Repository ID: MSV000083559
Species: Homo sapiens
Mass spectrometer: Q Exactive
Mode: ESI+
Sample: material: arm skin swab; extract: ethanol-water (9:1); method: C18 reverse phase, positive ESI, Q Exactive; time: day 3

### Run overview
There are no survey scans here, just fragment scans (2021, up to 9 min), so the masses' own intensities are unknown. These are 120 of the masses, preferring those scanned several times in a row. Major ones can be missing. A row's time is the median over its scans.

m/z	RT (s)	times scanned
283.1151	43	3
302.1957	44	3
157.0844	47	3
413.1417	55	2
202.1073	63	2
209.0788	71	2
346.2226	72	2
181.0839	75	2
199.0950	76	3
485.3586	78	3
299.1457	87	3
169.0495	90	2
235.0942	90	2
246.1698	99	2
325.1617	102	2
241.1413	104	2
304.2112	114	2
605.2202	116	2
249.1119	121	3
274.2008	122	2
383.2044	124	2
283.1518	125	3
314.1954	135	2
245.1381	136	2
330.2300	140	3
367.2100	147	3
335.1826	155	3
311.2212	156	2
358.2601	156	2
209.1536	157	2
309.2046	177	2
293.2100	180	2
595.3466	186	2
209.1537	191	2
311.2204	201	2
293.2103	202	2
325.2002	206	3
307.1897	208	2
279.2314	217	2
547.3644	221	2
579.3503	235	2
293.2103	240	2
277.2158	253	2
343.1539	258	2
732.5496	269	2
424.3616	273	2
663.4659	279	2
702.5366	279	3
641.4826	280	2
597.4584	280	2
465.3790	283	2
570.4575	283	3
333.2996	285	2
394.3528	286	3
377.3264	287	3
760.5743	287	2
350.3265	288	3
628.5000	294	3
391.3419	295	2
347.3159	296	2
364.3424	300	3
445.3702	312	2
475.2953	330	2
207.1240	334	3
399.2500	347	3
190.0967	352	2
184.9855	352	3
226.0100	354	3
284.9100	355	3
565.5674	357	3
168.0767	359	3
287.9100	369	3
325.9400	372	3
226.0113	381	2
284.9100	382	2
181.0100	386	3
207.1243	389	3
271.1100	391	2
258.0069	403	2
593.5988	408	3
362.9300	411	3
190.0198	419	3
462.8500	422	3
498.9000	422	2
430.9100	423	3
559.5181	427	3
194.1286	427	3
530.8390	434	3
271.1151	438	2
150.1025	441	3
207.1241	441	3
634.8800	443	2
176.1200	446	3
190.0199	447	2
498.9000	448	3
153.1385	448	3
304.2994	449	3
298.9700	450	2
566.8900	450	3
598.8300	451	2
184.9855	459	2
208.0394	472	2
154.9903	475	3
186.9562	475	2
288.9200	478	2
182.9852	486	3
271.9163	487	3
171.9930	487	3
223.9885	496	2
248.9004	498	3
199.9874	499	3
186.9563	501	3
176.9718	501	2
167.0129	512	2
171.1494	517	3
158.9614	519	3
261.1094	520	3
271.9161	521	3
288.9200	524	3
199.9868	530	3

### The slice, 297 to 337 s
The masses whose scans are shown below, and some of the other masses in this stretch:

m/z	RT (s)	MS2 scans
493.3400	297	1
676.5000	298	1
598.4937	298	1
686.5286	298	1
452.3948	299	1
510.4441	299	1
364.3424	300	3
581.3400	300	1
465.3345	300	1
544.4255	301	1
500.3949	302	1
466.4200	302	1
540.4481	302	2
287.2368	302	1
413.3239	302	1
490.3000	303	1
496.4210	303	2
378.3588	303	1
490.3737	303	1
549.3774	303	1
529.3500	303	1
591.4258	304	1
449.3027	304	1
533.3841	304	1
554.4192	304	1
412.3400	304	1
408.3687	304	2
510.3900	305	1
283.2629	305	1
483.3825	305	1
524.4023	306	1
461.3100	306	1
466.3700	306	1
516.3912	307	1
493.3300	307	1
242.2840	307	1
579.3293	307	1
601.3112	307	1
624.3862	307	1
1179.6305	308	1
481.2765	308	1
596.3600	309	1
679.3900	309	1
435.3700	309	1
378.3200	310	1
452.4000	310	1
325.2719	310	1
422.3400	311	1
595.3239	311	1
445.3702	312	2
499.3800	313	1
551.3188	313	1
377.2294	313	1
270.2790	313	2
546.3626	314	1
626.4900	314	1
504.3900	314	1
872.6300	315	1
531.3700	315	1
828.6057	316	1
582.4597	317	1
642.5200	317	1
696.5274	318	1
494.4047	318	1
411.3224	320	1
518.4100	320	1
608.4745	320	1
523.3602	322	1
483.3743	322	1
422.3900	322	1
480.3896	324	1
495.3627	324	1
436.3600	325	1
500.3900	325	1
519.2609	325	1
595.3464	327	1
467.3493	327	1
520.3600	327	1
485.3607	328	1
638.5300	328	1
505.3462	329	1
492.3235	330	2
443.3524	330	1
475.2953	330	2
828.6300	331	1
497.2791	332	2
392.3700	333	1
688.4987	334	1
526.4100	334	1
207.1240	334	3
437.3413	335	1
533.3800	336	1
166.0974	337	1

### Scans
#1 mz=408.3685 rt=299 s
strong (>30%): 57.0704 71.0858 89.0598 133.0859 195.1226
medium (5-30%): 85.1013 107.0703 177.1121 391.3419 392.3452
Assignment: Tentatively 2-[2-[2-(2-tetradecoxyethoxy)ethoxy]ethoxy]ethanol, CCCCCCCCCCCCCCOCCOCCOCCOCCO or a related isomer (C22H46O5, [M+NH4]+). Estimated probability 0.69. Likely class: Organooxygen compounds.
Peaks:
57.0704 C4H9+
71.0858 C5H11+
85.1013 C6H13+
107.0703 C4H11O3+
195.1226 C8H19O5+
391.3419 C22H47O5+ (NH3 lost)

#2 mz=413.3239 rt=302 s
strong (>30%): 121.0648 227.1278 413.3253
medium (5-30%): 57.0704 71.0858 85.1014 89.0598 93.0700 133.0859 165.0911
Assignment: Elutes with scan 1, and the two masses fit one molecule, C22H46O5, as [M+NH4]+ there and [M+Na]+ here. So this ion is probably C22H46NaO5+.
Peaks:
57.0704 C4H9+
71.0858 C5H11+
85.1014 C6H13+
93.0700 C7H9+
121.0648 C8H9O+
413.3253 C22H46NaO5+ precursor

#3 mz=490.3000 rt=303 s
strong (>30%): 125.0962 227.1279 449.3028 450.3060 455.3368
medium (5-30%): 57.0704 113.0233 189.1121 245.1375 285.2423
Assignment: Best ion formula, uncertain: C24H44NO9+. Estimated probability 0.66.
Peaks:
57.0704 C4H9+
113.0233 C5H5O3+
125.0962 C8H13O+
189.1121 C9H17O4+
227.1279 C12H19O4+
245.1375 C12H21O5+
285.2423 C17H33O3+

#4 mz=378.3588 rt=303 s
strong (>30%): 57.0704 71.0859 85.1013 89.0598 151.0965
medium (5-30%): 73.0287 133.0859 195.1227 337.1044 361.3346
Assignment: Tentatively 2-[2-(2-pentadecoxyethoxy)ethoxy]ethanol, CCCCCCCCCCCCCCCOCCOCCOCCO or a related isomer (C21H44O4, [M+NH4]+). Estimated probability 0.69. Likely class: Organooxygen compounds.
Peaks:
57.0704 C4H9+
71.0859 C5H11+
73.0287 C3H5O2+
85.1013 C6H13+
151.0965 C6H15O4+

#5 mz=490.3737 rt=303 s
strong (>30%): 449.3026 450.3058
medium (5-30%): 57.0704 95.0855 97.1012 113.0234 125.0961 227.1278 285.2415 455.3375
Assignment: Composition C26H52NO7+; not identified further. Estimated probability 0.98. Likely class: Glycerolipids. This scan alone may not settle the call.
Peaks:
57.0704 C4H9+
95.0855 C7H11+
97.1012 C7H13+
113.0234 C5H5O3+
125.0961 C8H13O+
227.1278 C12H19O4+
285.2415 C17H33O3+
455.3375 C26H47O6+ (H2O + NH3 lost)

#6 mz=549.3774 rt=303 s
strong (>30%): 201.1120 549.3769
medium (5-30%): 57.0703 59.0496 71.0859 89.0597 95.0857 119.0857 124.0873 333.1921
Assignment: C30H54NaO7+; most likely C30H54O7 as [M+Na]+. No structure assigned. This ion alone may not settle the call. Estimated probability 0.87.
Peaks:
57.0703 C4H9+
59.0496 C3H7O+
71.0859 C5H11+
95.0857 C7H11+
119.0857 C9H11+
201.1120 C10H17O4+
333.1921 C16H29O7+
549.3769 C30H54NaO7+ precursor

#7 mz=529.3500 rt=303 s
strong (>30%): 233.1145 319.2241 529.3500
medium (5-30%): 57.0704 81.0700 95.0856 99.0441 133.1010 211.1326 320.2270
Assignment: C30H50NaO6+; most likely C30H50O6 as [M+Na]+. No structure assigned. Estimated probability 0.77.
Peaks:
57.0704 C4H9+
81.0700 C6H9+
95.0856 C7H11+
99.0441 C5H7O2+
133.1010 C10H13+
211.1326 C12H19O3+
233.1145 C12H18NaO3+
319.2241 C18H32NaO3+
529.3500 C30H50NaO6+ precursor

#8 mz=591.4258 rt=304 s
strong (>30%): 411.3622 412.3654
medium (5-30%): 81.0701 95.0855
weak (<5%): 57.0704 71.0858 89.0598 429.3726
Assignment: C35H59O7+; most likely C35H58O7 as [M+H]+. No structure assigned. Estimated probability 0.86. Likely class: Steroids and steroid derivatives.
Peaks:
57.0704 C4H9+
71.0858 C5H11+
81.0701 C6H9+
95.0855 C7H11+
411.3622 C29H47O+ (C6H12O6 lost)
429.3726 C29H49O2+ (C6H10O5 lost)
Candidates for C35H58O7 [M+H]+, with the chance of each:
CCC(CCC(C)C1CCC2C3C(=O)C=C4CC(OC5OC(CO)C(O)C(O)C5O)CCC4(C)C3CCC12C)C(C)C: 49%
something else: 51%

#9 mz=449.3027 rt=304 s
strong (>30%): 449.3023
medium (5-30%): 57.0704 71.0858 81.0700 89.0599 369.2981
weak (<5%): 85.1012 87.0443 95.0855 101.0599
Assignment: C28H42NaO3+; most likely C28H42O3 as [M+Na]+. No structure assigned. This ion alone may not settle the call. Estimated probability 0.92.
Peaks:
57.0704 C4H9+
71.0858 C5H11+
81.0700 C6H9+
85.1012 C6H13+
87.0443 C4H7O2+
95.0855 C7H11+
101.0599 C5H9O2+
449.3023 C28H42NaO3+ precursor

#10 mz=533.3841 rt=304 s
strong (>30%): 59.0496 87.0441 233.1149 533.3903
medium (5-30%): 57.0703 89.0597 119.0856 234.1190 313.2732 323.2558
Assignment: Best ion formula, uncertain: C30H54NaO6+. Estimated probability 0.54.
Peaks:
57.0703 C4H9+
59.0496 C3H7O+
87.0441 C4H7O2+
119.0856 C9H11+
233.1149 C12H18NaO3+
313.2732 C19H37O3+
323.2558 C18H36NaO3+

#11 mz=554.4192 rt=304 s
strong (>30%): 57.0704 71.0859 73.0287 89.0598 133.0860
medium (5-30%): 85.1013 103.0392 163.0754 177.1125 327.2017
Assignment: Fragments with one fitting formula: 103.0392 C4H7O3+, 89.0598 C4H9O2+, 85.1013 C6H13+, 73.0287 C3H5O2+, 71.0859 C5H11+, 57.0704 C4H9+. Often a marker: 89.0598 (polyethylene glycol unit); isomers are possible. Formula: undetermined. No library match.

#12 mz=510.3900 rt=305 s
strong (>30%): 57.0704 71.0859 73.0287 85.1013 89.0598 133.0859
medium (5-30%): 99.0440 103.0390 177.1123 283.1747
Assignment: Fragments with one fitting formula: 103.0390 C4H7O3+, 89.0598 C4H9O2+, 85.1013 C6H13+, 73.0287 C3H5O2+, 71.0859 C5H11+, 57.0704 C4H9+. Often a marker: 89.0598 (polyethylene glycol unit); isomers are possible. Formula candidates: C26H57NO6P+, score 0.22. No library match.

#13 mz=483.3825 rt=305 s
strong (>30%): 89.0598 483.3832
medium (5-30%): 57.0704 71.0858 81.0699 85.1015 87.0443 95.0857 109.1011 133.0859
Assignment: Best ion formula, uncertain: C30H52NaO3+. This spectrum alone may not be enough to confirm it. Estimated probability 0.50.
Peaks:
57.0704 C4H9+
71.0858 C5H11+
81.0699 C6H9+
85.1015 C6H13+
87.0443 C4H7O2+
95.0857 C7H11+
109.1011 C8H13+
483.3832 C30H52NaO3+ precursor

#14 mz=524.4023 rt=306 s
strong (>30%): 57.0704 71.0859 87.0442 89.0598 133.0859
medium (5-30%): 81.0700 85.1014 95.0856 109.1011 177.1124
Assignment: Fragments with one fitting formula: 109.1011 C8H13+, 95.0856 C7H11+, 89.0598 C4H9O2+, 87.0442 C4H7O2+, 85.1014 C6H13+, 81.0700 C6H9+, 71.0859 C5H11+, 57.0704 C4H9+. Often a marker: 89.0598 (polyethylene glycol unit); isomers are possible. Formula: undetermined. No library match.

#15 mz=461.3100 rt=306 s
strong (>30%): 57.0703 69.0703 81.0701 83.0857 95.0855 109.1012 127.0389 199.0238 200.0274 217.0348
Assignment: Fragments with one fitting formula: 109.1012 C8H13+, 95.0855 C7H11+, 83.0857 C6H11+, 81.0701 C6H9+, 69.0703 C5H9+, 57.0703 C4H9+. Formula: undetermined. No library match.

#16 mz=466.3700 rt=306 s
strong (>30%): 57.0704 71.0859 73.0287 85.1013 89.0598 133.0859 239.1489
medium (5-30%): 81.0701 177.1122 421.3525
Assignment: C24H52NO7+; most likely C24H48O7 as [M+NH4]+. No structure assigned. This scan alone may not settle the call. Estimated probability 0.86.
Peaks:
57.0704 C4H9+
71.0859 C5H11+
73.0287 C3H5O2+
81.0701 C6H9+
85.1013 C6H13+
239.1489 C10H23O6+
421.3525 C23H49O6+ (CH3NO lost)
Candidates for C24H48O7 [M+NH4]+, with the chance of each:
CCCCCCCCCCCCCC(=O)OCCOCCOCCOCCOCCO: 28%
something else: 72%

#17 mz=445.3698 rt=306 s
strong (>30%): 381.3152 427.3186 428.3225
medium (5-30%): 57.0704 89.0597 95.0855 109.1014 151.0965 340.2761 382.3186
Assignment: Best ion formula, uncertain: C29H49O3+. This scan alone may not settle the call. Much of the strong signal is not assigned to this ion.

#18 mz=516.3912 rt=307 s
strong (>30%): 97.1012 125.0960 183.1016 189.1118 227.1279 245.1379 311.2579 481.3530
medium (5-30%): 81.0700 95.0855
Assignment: Best ion formula, uncertain: C28H54NO7+.
Peaks:
81.0700 C6H9+
95.0855 C7H11+
97.1012 C7H13+
125.0960 C8H13O+
183.1016 C10H15O3+
189.1118 C9H17O4+
227.1279 C12H19O4+
245.1379 C12H21O5+
311.2579 C19H35O3+
481.3530 C28H49O6+ (H2O + NH3 lost)

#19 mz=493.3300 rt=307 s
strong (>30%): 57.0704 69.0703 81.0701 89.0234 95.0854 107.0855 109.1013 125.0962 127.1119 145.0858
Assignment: Best ion formula, uncertain: C30H46NaO4+. Estimated probability 0.86.
Peaks:
57.0704 C4H9+
69.0703 C5H9+
81.0701 C6H9+
89.0234 C3H5O3+
95.0854 C7H11+
107.0855 C8H11+
109.1013 C8H13+
125.0962 C8H13O+
127.1119 C8H15O+
145.0858 C7H13O3+
Candidates for C30H46O4 [M+Na]+, with the chance of each:
enoxolone, CC1(C(=O)O)CCC2(C)CCC3(C)C(=CC(=O)C4C5(C)CCC(O)C(C)(C)C5CCC43C)C2C1: 21%
something else: 79%

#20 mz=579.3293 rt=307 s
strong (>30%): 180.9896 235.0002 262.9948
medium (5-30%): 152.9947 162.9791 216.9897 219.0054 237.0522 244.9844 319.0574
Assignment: Best ion formula, uncertain: C28H52O10P+. Estimated probability 0.67.
Peaks:
152.9947 C3H6O5P+
162.9791 C4H4O5P+
180.9896 C4H6O6P+
216.9897 C7H6O6P+
219.0054 C7H8O6P+
235.0002 C7H8O7P+
237.0522 C8H14O6P+
244.9844 C8H6O7P+
262.9948 C8H8O8P+

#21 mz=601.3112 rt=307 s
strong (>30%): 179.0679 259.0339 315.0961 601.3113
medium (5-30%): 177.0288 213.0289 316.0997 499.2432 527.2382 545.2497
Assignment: C28H51NaO10P+; most likely C28H51O10P as [M+Na]+. No structure assigned. Estimated probability 0.84.
Peaks:
177.0288 C4H11NaO4P+
179.0679 C8H12NaO3+
213.0289 C7H11NaO4P+
259.0339 C8H13NaO6P+
315.0961 C12H21NaO6P+
527.2382 C24H41NaO9P+ (C4H10O lost)
545.2497 C24H43NaO10P+ (C4H8 lost)
601.3113 C28H51NaO10P+ precursor

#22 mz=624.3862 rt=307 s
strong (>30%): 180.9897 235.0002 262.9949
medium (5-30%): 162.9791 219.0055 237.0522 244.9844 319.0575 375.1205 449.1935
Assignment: Best ion formula, uncertain: C30H59NO10P+. Estimated probability 0.67.
Peaks:
162.9791 C4H4O5P+
180.9897 C4H6O6P+
219.0055 C7H8O6P+
235.0002 C7H8O7P+
237.0522 C8H14O6P+
244.9844 C8H6O7P+
262.9949 C8H8O8P+
319.0575 C12H16O8P+

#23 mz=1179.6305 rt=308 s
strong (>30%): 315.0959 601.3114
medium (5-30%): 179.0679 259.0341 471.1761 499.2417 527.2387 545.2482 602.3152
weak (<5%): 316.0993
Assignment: Appears at about the same time as scan 21, and the two masses fit one molecule, C28H51O10P, as [M+Na]+ there and [2M+Na]+ here. The ion is then C56H102NaO20P2+.

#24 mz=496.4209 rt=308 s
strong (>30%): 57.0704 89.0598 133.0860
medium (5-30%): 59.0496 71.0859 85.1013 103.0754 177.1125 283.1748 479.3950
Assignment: Tentatively 3,6,9,12,15,18-Hexaoxadotriacontan-1-ol, CCCCCCCCCCCCCCOCCOCCOCCOCCOCCOCCO or a related isomer (C26H54O7, [M+NH4]+). Estimated probability 0.56. Likely class: Organooxygen compounds.
Peaks:
57.0704 C4H9+
59.0496 C3H7O+
71.0859 C5H11+
85.1013 C6H13+
103.0754 C5H11O2+
283.1748 C12H27O7+
479.3950 C26H55O7+ (NH3 lost)

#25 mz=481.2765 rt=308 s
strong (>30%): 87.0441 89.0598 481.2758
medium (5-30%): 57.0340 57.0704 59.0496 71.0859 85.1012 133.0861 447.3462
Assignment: C24H42NaO8+; most likely C24H42O8 as [M+Na]+. No structure assigned. Estimated probability 0.89. Likely class: Carboxylic acids and derivatives. This ion alone may not settle the call.
Peaks:
57.0340 C3H5O+
57.0704 C4H9+
59.0496 C3H7O+
71.0859 C5H11+
85.1012 C6H13+
87.0441 C4H7O2+
89.0598 C4H9O2+
133.0861 C6H13O3+
481.2758 C24H42NaO8+ precursor

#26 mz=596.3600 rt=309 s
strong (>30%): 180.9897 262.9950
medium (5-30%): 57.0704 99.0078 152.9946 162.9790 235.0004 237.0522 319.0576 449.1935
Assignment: Appears at about the same time as scan 21, and the two masses fit one molecule, C28H51O10P, as [M+Na]+ there and [M+NH4]+ here. So this ion is probably C28H55NO10P+.
Peaks:
57.0704 C4H9+
99.0078 C4H3O3+
152.9946 C3H6O5P+
162.9790 C4H4O5P+
180.9897 C4H6O6P+
235.0004 C7H8O7P+
237.0522 C8H14O6P+
262.9950 C8H8O8P+
319.0576 C12H16O8P+
Candidates for C28H51O10P [M+NH4]+, with the chance of each:
CCCCOC(=O)CC(C(=O)OCCCC)P(=O)(OCCCC)C(CC(=O)OCCCC)C(=O)OCCCC (in silico): 16%
something else: 84%

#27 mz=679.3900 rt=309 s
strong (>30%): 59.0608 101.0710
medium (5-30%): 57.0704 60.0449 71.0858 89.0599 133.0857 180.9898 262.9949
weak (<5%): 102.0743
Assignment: Fragments with one fitting formula: 101.0710 C4H9N2O+, 89.0599 C4H9O2+, 71.0858 C5H11+, 60.0449 C2H6NO+, 59.0608 C2H7N2+, 57.0704 C4H9+. Formula: undetermined. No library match.

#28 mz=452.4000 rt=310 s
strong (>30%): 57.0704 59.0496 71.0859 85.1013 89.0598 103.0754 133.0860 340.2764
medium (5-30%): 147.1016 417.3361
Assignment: Fragments with one fitting formula: 89.0598 C4H9O2+, 85.1013 C6H13+, 71.0859 C5H11+, 59.0496 C3H7O+, 57.0704 C4H9+. Often a marker: 89.0598 (polyethylene glycol unit); isomers are possible. Formula: undetermined. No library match.

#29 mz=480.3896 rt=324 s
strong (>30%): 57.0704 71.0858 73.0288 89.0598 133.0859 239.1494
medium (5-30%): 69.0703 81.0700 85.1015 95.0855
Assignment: C25H54NO7+; most likely C25H50O7 as [M+NH4]+. No structure assigned. Estimated probability 0.89. Likely class: Carboxylic acids and derivatives.
Peaks:
57.0704 C4H9+
69.0703 C5H9+
71.0858 C5H11+
73.0288 C3H5O2+
81.0700 C6H9+
85.1015 C6H13+
95.0855 C7H11+
239.1494 C10H23O6+
Candidates for C25H50O7 [M+NH4]+, with the chance of each:
CCCCCCCCCCCCCCOCCOCCOCCOCCOCCOC=O (in silico): 11%
CCCCCCCCCCCCCOCCOCCOCCOCCOCCOC(C)=O: 5%
something else: 84%

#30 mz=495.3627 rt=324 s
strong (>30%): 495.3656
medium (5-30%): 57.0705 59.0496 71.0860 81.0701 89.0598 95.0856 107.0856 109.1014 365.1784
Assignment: Best ion formula, uncertain: C27H52NaO6+.
Peaks:
57.0705 C4H9+
59.0496 C3H7O+
71.0860 C5H11+
81.0701 C6H9+
95.0856 C7H11+
107.0856 C8H11+
109.1014 C8H13+
495.3656 C27H52NaO6+ precursor

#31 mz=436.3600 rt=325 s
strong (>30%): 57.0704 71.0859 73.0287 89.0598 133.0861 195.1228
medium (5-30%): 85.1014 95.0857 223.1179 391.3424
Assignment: C23H50NO6+; most likely C23H46O6 as [M+NH4]+. No structure assigned. Estimated probability 0.88. Likely class: Carboxylic acids and derivatives.
Peaks:
57.0704 C4H9+
71.0859 C5H11+
73.0287 C3H5O2+
85.1014 C6H13+
95.0857 C7H11+
195.1228 C8H19O5+
223.1179 C9H19O6+
391.3424 C22H47O5+ (CH3NO lost)
Candidates for C23H46O6 [M+NH4]+, with the chance of each:
CCCCCCCCCCCCCCOCCOCCOCCOCCOC=O (in silico): 21%
something else: 79%

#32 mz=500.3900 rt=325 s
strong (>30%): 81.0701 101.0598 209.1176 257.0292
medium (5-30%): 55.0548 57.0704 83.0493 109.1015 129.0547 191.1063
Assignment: Fragments with one fitting formula: 109.1015 C8H13+, 81.0701 C6H9+, 57.0704 C4H9+, 55.0548 C4H7+. Formula: undetermined. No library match.

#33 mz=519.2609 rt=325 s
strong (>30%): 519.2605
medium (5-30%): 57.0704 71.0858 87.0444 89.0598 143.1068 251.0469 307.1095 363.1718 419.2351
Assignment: Fragments with one fitting formula: 89.0598 C4H9O2+, 87.0444 C4H7O2+, 71.0858 C5H11+, 57.0704 C4H9+. Often a marker: 89.0598 (polyethylene glycol unit); isomers are possible. Formula: undetermined. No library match.

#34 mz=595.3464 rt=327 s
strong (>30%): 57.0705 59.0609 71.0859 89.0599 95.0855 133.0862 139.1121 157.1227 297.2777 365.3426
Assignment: Fragments with one fitting formula: 157.1227 C9H17O2+, 95.0855 C7H11+, 89.0599 C4H9O2+, 71.0859 C5H11+, 59.0609 C2H7N2+, 57.0705 C4H9+. Often a marker: 89.0599 (polyethylene glycol unit); isomers are possible. Formula: undetermined. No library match.

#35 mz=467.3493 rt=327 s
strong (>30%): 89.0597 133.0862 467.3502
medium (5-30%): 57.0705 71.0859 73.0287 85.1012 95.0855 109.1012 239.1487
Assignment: C29H48NaO3+; most likely C29H48O3 as [M+Na]+. No structure assigned. Estimated probability 0.81. Likely class: Steroids and steroid derivatives. This ion alone may not settle the call.
Peaks:
57.0705 C4H9+
71.0859 C5H11+
73.0287 C3H5O2+
85.1012 C6H13+
95.0855 C7H11+
109.1012 C8H13+
467.3502 C29H48NaO3+ precursor

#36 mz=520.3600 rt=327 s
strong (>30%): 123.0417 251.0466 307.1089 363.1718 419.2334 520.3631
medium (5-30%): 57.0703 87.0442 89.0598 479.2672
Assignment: Fragments with one fitting formula: 89.0598 C4H9O2+, 87.0442 C4H7O2+, 57.0703 C4H9+. Often a marker: 89.0598 (polyethylene glycol unit); isomers are possible. Formula: undetermined. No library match.

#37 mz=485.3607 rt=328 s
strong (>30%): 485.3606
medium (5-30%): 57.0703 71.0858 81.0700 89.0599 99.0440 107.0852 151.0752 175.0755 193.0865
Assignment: Fragments with one fitting formula: 107.0852 C8H11+, 89.0599 C4H9O2+, 81.0700 C6H9+, 71.0858 C5H11+, 57.0703 C4H9+. Often a marker: 89.0599 (polyethylene glycol unit); isomers are possible. Formula candidates: C31H49O4+, score 0.47. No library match.

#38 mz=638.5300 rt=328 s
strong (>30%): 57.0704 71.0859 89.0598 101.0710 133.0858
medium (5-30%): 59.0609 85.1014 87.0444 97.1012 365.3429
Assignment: Fragments with one fitting formula: 101.0710 C4H9N2O+, 97.1012 C7H13+, 89.0598 C4H9O2+, 87.0444 C4H7O2+, 85.1014 C6H13+, 71.0859 C5H11+, 59.0609 C2H7N2+, 57.0704 C4H9+. Often a marker: 89.0598 (polyethylene glycol unit); isomers are possible. Formula: undetermined. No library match.

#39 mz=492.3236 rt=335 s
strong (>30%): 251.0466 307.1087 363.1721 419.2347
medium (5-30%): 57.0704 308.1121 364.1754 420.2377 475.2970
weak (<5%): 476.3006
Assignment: [M+NH4]+ of C28H43O4P; best candidate, uncertain: bis(2,4-ditert-butylphenyl) hydrogen phosphate, CC(C)(C)c1ccc(OP(=O)(O)Oc2ccc(C(C)(C)C)cc2C(C)(C)C)c(C(C)(C)C)c1. Estimated probability 0.64. Likely class: Organic phosphoric acids and derivatives.
Peaks:
57.0704 C4H9+
251.0466 C12H12O4P+
307.1087 C16H20O4P+ (C12H27N lost)
363.1721 C20H28O4P+ (C8H19N lost)
419.2347 C24H36O4P+ (C4H11N lost)
475.2970 C28H44O4P+ (NH3 lost)
Candidates for C28H43O4P [M+NH4]+, with the chance of each:
bis(2,4-ditert-butylphenyl) hydrogen phosphate, CC(C)(C)c1ccc(OP(=O)(O)Oc2ccc(C(C)(C)C)cc2C(C)(C)C)c(C(C)(C)C)c1: 64%
bis(2,6-ditert-butylphenyl) hydrogen phosphate, CC(C)(C)c1cccc(C(C)(C)C)c1OP(=O)(O)Oc1c(C(C)(C)C)cccc1C(C)(C)C: 4%
bis(3,5-ditert-butylphenyl) hydrogen phosphate, CC(C)(C)c1cc(OP(=O)(O)Oc2cc(C(C)(C)C)cc(C(C)(C)C)c2)cc(C(C)(C)C)c1: 3%
something else: 29%

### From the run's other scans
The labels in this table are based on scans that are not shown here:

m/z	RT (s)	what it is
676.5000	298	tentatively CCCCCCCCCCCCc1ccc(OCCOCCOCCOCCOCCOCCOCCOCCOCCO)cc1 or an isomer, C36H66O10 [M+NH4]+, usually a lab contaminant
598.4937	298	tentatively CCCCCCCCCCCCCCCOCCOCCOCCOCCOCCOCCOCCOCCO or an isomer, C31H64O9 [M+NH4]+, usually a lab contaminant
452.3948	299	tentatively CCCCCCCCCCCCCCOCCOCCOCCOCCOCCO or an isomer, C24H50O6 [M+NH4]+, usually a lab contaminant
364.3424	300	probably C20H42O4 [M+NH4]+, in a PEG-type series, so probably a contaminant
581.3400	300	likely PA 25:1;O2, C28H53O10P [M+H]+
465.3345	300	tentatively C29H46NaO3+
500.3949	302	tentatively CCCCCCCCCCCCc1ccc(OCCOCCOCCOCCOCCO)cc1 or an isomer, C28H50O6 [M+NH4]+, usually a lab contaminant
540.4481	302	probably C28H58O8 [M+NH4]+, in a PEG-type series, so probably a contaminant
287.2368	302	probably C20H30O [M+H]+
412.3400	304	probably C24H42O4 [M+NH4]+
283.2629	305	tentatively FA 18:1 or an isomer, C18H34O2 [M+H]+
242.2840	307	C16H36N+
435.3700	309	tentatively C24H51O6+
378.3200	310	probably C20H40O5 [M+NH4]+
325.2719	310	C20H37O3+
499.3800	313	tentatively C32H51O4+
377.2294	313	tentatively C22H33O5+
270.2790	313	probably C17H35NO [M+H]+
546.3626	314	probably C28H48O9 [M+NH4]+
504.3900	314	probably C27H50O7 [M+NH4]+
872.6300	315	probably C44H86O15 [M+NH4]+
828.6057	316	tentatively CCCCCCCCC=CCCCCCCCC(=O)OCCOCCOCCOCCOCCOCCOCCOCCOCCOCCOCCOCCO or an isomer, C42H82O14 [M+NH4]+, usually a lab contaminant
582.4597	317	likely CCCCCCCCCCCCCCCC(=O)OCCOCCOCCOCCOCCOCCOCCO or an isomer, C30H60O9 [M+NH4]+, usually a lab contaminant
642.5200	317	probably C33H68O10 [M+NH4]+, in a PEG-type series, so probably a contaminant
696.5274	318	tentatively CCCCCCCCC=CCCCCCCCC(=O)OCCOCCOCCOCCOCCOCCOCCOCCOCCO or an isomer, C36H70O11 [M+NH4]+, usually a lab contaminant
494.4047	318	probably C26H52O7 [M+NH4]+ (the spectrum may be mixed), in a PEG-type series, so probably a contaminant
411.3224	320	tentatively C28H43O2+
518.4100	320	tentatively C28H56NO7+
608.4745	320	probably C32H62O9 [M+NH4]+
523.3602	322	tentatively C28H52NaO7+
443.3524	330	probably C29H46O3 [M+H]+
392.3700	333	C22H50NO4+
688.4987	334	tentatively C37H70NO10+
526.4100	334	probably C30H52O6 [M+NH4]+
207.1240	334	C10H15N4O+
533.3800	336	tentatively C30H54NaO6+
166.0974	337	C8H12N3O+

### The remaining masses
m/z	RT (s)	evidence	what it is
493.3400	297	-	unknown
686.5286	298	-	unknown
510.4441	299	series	likely a PEG-type polymer or detergent, in a series 44.026 Da apart in neutral mass
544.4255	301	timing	probably [M+NH4]+ of the molecule that gives 549.3774 (C30H54O7)
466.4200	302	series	likely a PEG-type polymer or detergent, in a series 44.026 Da apart in neutral mass
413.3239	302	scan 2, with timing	probably [M+Na]+ of the molecule that gives 408.3687 (C22H46O5), usually a lab contaminant
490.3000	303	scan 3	tentatively C24H44NO9+
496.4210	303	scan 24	tentatively 3,6,9,12,15,18-Hexaoxadotriacontan-1-ol or an isomer, C26H54O7 [M+NH4]+, usually a lab contaminant
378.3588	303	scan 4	tentatively 2-[2-(2-pentadecoxyethoxy)ethoxy]ethanol or an isomer, C21H44O4 [M+NH4]+, usually a lab contaminant
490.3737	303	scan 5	probably C26H52NO7+
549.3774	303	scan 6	probably C30H54O7 [M+Na]+
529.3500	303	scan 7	probably C30H50O6 [M+Na]+
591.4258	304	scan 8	probably C35H58O7 [M+H]+
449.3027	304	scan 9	probably C28H42O3 [M+Na]+
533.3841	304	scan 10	tentatively C30H54NaO6+
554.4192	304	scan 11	unknown
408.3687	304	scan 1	tentatively 2-[2-[2-(2-tetradecoxyethoxy)ethoxy]ethoxy]ethanol or an isomer, C22H46O5 [M+NH4]+, usually a lab contaminant
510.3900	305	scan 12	unknown
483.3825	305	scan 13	tentatively C30H52NaO3+
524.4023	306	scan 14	unknown
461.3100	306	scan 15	unknown
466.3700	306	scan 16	probably C24H48O7 [M+NH4]+
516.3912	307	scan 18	tentatively C28H54NO7+
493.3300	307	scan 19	tentatively C30H46NaO4+
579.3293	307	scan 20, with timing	probably [M+H]+ of the molecule that gives 596.3600 (C28H51O10P)
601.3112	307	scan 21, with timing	probably [M+Na]+ of the molecule that gives 596.3600 (C28H51O10P)
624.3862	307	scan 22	tentatively C30H59NO10P+
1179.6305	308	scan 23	tentatively C56H102NaO20P2+ (the spectrum may be mixed)
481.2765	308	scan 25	probably C24H42O8 [M+Na]+
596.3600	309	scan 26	probably C28H51O10P [M+NH4]+
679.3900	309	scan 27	unknown
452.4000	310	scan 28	unknown
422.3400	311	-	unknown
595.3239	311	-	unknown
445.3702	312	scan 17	tentatively C29H49O3+ (the spectrum may be mixed)
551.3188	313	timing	probably [M+Na]+ of the molecule that gives 546.3626 (C28H48O9)
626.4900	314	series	likely a PEG-type polymer or detergent, in a series 44.026 Da apart in neutral mass
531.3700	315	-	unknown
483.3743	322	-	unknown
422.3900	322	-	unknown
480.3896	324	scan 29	probably C25H50O7 [M+NH4]+
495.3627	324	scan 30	tentatively C27H52NaO6+
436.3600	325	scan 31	probably C23H46O6 [M+NH4]+
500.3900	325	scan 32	unknown
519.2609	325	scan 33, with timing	probably [M+2Na-H]+ of the molecule that gives 492.3235 (C28H43O4P), usually a lab contaminant
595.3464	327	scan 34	unknown
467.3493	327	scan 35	probably C29H48O3 [M+Na]+
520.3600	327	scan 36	unknown
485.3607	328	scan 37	unknown
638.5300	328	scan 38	unknown
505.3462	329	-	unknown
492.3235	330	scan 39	tentatively bis(2,4-ditert-butylphenyl) hydrogen phosphate, C28H43O4P [M+NH4]+, usually a lab contaminant
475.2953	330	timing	probably [M+H]+ of the molecule that gives 492.3235 (C28H43O4P), usually a lab contaminant
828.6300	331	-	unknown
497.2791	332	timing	probably [M+Na]+ of the molecule that gives 492.3235 (C28H43O4P), usually a lab contaminant
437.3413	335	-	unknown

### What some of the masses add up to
- At 303 s, 2 masses probably come from one molecule, C30H54O7: 549.3774 [M+Na]+ and 544.4255 [M+NH4]+.
- At 304 s, 2 masses probably come from one molecule, tentatively 2-[2-[2-(2-tetradecoxyethoxy)ethoxy]ethoxy]ethanol or an isomer (C22H46O5), usually a lab contaminant: 408.3687 [M+NH4]+ and 413.3239 [M+Na]+.
- At 309 s, 3 masses probably come from one molecule, C28H51O10P: 596.3600 [M+NH4]+, 579.3293 [M+H]+ and 601.3112 [M+Na]+.
- At 314 s, 2 masses probably come from one molecule, C28H48O9: 546.3626 [M+NH4]+ and 551.3188 [M+Na]+.
- At 330 s, 4 masses probably come from one molecule, tentatively bis(2,4-ditert-butylphenyl) hydrogen phosphate (C28H43O4P), usually a lab contaminant: 492.3235 [M+NH4]+, 475.2953 [M+H]+, 497.2791 [M+Na]+ and 519.2609 [M+2Na-H]+.